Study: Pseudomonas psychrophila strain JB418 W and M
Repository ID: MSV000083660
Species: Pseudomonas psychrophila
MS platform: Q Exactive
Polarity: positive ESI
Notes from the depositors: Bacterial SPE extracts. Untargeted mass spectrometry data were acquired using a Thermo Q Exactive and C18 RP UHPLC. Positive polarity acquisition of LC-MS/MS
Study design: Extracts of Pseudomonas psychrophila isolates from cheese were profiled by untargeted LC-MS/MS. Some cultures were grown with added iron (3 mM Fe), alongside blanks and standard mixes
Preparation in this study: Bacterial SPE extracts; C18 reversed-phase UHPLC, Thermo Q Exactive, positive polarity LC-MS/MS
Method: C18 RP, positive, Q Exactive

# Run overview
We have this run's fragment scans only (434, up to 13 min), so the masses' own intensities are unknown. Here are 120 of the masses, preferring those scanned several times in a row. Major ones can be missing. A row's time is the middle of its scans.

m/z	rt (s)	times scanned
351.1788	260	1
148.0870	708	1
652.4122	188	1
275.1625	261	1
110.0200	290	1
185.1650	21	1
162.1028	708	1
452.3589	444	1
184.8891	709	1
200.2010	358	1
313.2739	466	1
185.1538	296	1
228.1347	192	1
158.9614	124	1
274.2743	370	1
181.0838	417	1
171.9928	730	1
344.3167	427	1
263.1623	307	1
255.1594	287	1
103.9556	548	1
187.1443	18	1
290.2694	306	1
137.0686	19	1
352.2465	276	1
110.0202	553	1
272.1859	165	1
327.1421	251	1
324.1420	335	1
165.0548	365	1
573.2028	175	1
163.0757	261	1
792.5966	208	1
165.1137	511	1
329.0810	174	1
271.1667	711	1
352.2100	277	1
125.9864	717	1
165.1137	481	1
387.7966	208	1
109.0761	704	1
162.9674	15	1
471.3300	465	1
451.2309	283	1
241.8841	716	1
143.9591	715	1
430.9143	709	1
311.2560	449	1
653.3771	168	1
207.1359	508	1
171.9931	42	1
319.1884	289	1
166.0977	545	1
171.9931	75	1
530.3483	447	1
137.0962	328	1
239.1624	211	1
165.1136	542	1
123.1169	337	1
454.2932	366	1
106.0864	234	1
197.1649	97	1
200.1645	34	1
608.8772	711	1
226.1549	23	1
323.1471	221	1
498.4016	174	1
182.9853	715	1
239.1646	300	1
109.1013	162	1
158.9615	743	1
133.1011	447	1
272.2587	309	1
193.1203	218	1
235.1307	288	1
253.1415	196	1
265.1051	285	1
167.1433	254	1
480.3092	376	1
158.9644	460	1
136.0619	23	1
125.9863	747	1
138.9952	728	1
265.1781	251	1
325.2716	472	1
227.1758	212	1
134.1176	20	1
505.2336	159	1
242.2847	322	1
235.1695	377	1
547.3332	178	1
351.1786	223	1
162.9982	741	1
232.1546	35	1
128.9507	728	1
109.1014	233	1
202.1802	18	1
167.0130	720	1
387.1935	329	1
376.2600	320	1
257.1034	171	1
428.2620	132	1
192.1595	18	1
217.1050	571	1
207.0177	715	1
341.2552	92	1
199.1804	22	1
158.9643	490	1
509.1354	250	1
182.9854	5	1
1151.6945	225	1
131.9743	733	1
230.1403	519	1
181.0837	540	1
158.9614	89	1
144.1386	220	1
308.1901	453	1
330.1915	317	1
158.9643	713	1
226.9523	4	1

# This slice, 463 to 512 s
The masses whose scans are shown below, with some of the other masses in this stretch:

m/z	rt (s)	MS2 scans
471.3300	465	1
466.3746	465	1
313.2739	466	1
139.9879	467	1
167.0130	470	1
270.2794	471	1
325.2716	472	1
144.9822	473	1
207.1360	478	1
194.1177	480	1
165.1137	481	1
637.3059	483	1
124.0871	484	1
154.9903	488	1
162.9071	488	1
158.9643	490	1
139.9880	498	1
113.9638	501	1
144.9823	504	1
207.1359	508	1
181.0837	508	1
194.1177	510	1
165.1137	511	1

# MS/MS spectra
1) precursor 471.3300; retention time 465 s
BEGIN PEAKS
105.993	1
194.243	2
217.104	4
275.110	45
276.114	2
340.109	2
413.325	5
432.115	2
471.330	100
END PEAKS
Likely formula C24H48O7 ([M+Na]+, ion C24H48NaO7+).
Possible structures for C24H48O7 [M+Na]+ (probability):
- CCCCCCCCCCCCCCOCCOCCOCCOCCOCC(=O)O 48%
- none of these 52%
Peak assignments:
- m/z 217.104 C8H18NaO5+
- m/z 275.110 C10H20NaO7+
- m/z 413.325 C22H46NaO5+ loss of C2H2O2
- m/z 471.330 precursor

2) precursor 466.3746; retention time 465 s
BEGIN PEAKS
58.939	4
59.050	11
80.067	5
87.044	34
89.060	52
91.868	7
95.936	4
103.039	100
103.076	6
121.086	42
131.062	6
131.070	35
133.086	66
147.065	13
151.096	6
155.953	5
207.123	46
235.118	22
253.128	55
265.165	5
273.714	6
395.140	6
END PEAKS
Elutes with scan 1, and together they fit one molecule, C24H48O7, as [M+Na]+ there and [M+NH4]+ here. That would make the ion C24H52NO7+.
Peak assignments:
- m/z 59.050 C3H7O+
- m/z 87.044 C4H7O2+
- m/z 103.039 C4H7O3+
- m/z 103.076 C5H11O2+
- m/z 121.086 C5H13O3+
- m/z 131.070 C6H11O3+
- m/z 147.065 C6H11O4+
- m/z 151.096 C6H15O4+
- m/z 207.123 C9H19O5+
- m/z 235.118 C10H19O6+
- m/z 253.128 C10H21O7+
- m/z 265.165 C12H25O6+

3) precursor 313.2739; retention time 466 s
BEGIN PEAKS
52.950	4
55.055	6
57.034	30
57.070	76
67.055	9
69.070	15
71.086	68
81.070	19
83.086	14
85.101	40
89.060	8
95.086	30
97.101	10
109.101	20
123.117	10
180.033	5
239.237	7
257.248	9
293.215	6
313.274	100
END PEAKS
Tentatively the lipid MG 16:0 (C19H38O4, [M+H-H2O]+).
Peak assignments:
- m/z 55.055 C4H7+
- m/z 57.034 C3H5O+
- m/z 57.070 C4H9+
- m/z 67.055 C5H7+
- m/z 69.070 C5H9+
- m/z 71.086 C5H11+
- m/z 81.070 C6H9+
- m/z 83.086 C6H11+
- m/z 85.101 C6H13+
- m/z 95.086 C7H11+
- m/z 97.101 C7H13+
- m/z 109.101 C8H13+
- m/z 123.117 C9H15+
- m/z 239.237 C16H31O+ loss of C3H6O2
- m/z 257.248 C16H33O2+ loss of C3H4O
- m/z 313.274 precursor

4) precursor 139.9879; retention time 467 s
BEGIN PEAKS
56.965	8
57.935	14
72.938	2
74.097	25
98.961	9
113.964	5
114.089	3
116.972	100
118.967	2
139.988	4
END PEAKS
Likely inorganic or metal-containing ion. A better scan would help confirm this.

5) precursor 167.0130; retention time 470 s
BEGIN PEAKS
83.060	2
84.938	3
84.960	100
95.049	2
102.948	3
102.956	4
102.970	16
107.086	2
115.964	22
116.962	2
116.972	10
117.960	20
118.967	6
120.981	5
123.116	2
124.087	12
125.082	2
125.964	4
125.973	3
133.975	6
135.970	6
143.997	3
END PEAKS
Likely inorganic or metal-containing ion.

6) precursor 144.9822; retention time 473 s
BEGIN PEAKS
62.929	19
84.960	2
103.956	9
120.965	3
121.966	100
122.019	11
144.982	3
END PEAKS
Likely inorganic or metal-containing ion.

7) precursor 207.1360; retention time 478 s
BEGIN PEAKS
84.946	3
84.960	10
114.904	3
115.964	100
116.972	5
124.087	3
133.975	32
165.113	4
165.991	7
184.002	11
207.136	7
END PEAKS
Best ion formula, uncertain: C11H20NaO2+. This ion alone may not settle the call. Some main peaks are unassigned, so the spectrum may be mixed.

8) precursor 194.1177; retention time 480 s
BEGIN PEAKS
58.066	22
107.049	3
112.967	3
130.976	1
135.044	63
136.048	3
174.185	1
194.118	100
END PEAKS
Tentatively (4-carboxyphenyl)methyl-trimethylazanium, C[N+](C)(C)Cc1ccc(C(=O)O)cc1 (C11H16NO2, [M]+).
Possible structures for C11H16NO2 [M]+ (probability):
- (4-carboxyphenyl)methyl-trimethylazanium, C[N+](C)(C)Cc1ccc(C(=O)O)cc1 58%
- (3-carboxyphenyl)methyl-trimethylazanium, C[N+](C)(C)Cc1cccc(C(=O)O)c1 6%
- none of these 36%
Peak assignments:
- m/z 58.066 C3H8N+
- m/z 107.049 C7H7O+ loss of C4H9NO
- m/z 135.044 C8H7O2+ loss of C3H9N
- m/z 194.118 precursor

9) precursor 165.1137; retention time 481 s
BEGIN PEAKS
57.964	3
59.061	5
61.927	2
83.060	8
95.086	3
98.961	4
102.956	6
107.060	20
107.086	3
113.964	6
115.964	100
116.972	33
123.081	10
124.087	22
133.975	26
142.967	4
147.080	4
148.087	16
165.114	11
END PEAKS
Best ion formula, uncertain: C8H13N4+. Some main peaks are unassigned, so the spectrum may be mixed.

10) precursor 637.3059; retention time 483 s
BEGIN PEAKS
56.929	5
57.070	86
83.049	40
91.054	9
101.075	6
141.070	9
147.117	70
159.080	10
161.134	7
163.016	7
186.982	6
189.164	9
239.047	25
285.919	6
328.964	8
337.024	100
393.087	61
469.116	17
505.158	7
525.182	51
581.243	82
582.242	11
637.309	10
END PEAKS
Best ion formula, uncertain: C33H51O8P2+.
Possible structures for C33H50O8P2 [M+H]+ (probability):
- CC(C)(C)c1ccc(OP2(=O)OCC3(CO2)COP(=O)(Oc2ccc(C(C)(C)C)cc2C(C)(C)C)OC3)c(C(C)(C)C)c1 49%
- none of these 51%
Peak assignments:
- m/z 57.070 C4H9+
- m/z 83.049 C5H7O+
- m/z 91.054 C7H7+
- m/z 141.070 C11H9+
- m/z 147.117 C11H15+
- m/z 159.080 C11H11O+
- m/z 161.134 C12H17+
- m/z 163.016 C5H8O4P+
- m/z 189.164 C14H21+
- m/z 239.047 C11H12O4P+
- m/z 337.024 C11H15O8P2+
- m/z 393.087 C15H23O8P2+
- m/z 525.182 C25H35O8P2+
- m/z 581.243 C29H43O8P2+ loss of C4H8
- m/z 637.309 precursor

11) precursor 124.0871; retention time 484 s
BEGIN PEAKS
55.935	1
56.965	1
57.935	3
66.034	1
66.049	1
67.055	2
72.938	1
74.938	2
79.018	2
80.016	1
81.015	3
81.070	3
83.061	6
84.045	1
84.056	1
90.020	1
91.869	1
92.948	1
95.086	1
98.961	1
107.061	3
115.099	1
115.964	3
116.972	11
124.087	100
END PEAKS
Composition C6H10N3+; not identified further.

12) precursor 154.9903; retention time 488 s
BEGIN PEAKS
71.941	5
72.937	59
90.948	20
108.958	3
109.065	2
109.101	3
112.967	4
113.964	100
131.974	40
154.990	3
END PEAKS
Likely inorganic or metal-containing ion.

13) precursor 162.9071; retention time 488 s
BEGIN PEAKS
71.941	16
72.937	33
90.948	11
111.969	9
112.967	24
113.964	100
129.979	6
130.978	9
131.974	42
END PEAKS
Likely inorganic or metal-containing ion.

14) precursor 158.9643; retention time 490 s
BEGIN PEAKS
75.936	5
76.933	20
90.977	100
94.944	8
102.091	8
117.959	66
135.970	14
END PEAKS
Likely salt cluster ion.

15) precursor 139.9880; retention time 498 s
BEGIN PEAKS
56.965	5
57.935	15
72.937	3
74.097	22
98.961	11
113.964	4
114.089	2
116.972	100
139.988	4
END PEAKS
Likely inorganic or metal-containing ion.

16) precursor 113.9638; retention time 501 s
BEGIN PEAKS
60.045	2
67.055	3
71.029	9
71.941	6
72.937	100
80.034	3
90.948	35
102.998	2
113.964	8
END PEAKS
Probably not a sample metabolite as such: iron adduct ion, FeC2H4NO+.

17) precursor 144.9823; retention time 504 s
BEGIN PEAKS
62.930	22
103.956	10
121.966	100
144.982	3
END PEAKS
Likely inorganic or metal-containing ion.

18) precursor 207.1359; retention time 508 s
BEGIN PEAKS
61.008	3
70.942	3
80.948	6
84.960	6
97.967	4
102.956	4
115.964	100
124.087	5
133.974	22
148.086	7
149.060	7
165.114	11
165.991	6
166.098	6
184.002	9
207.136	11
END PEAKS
Composition C11H20NaO2+; not identified further. This ion alone may not settle the call. Some main peaks are unassigned, so the spectrum may be mixed.

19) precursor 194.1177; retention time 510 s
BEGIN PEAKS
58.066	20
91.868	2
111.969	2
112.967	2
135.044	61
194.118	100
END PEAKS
Tentatively (4-carboxyphenyl)methyl-trimethylazanium, C[N+](C)(C)Cc1ccc(C(=O)O)cc1 (C11H16NO2, [M]+).
Possible structures for C11H16NO2 [M]+ (probability):
- (4-carboxyphenyl)methyl-trimethylazanium, C[N+](C)(C)Cc1ccc(C(=O)O)cc1 58%
- (3-carboxyphenyl)methyl-trimethylazanium, C[N+](C)(C)Cc1cccc(C(=O)O)c1 6%
- none of these 36%
Peak assignments:
- m/z 58.066 C3H8N+
- m/z 135.044 C8H7O2+ loss of C3H9N
- m/z 194.118 precursor

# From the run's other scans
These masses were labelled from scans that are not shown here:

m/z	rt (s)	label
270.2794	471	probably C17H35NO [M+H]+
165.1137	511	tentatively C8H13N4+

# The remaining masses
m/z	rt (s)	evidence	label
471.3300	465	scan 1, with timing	probably [M+Na]+ of the molecule that gives 466.3746 (C24H48O7)
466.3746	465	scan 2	probably C24H48O7 [M+NH4]+
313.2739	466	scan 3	tentatively MG 16:0, C19H38O4 [M+H-H2O]+
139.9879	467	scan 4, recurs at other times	probably an inorganic or metal-containing ion (perhaps background, or a peak's tail)
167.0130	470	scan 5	probably an inorganic or metal-containing ion
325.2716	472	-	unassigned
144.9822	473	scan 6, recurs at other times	probably an inorganic or metal-containing ion (perhaps background, or a peak's tail)
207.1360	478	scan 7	tentatively C11H20NaO2+ (the spectrum may be mixed)
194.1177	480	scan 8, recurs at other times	tentatively (4-carboxyphenyl)methyl-trimethylazanium, C11H16NO2 [M]+, usually a lab contaminant (perhaps background, or a peak's tail)
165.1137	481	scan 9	tentatively C8H13N4+ (the spectrum may be mixed)
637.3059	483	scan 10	tentatively C33H51O8P2+
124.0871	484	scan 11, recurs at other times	probably C6H10N3+ (perhaps background, or a peak's tail)
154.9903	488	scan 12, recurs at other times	probably an inorganic or metal-containing ion (perhaps background, or a peak's tail)
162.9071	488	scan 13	probably an inorganic or metal-containing ion
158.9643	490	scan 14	probably a salt cluster ion
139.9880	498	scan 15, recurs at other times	probably an inorganic or metal-containing ion (perhaps background, or a peak's tail)
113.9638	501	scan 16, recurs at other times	probably an iron adduct ion (perhaps background, or a peak's tail)
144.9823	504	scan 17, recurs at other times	probably an inorganic or metal-containing ion (perhaps background, or a peak's tail)
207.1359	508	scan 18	probably C11H20NaO2+ (the spectrum may be mixed)
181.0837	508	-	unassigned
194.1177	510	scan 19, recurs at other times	tentatively (4-carboxyphenyl)methyl-trimethylazanium, C11H16NO2 [M]+, usually a lab contaminant (perhaps background, or a peak's tail)

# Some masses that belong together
- At 465 s, 2 masses probably come from one molecule, C24H48O7: 466.3746 [M+NH4]+ and 471.3300 [M+Na]+.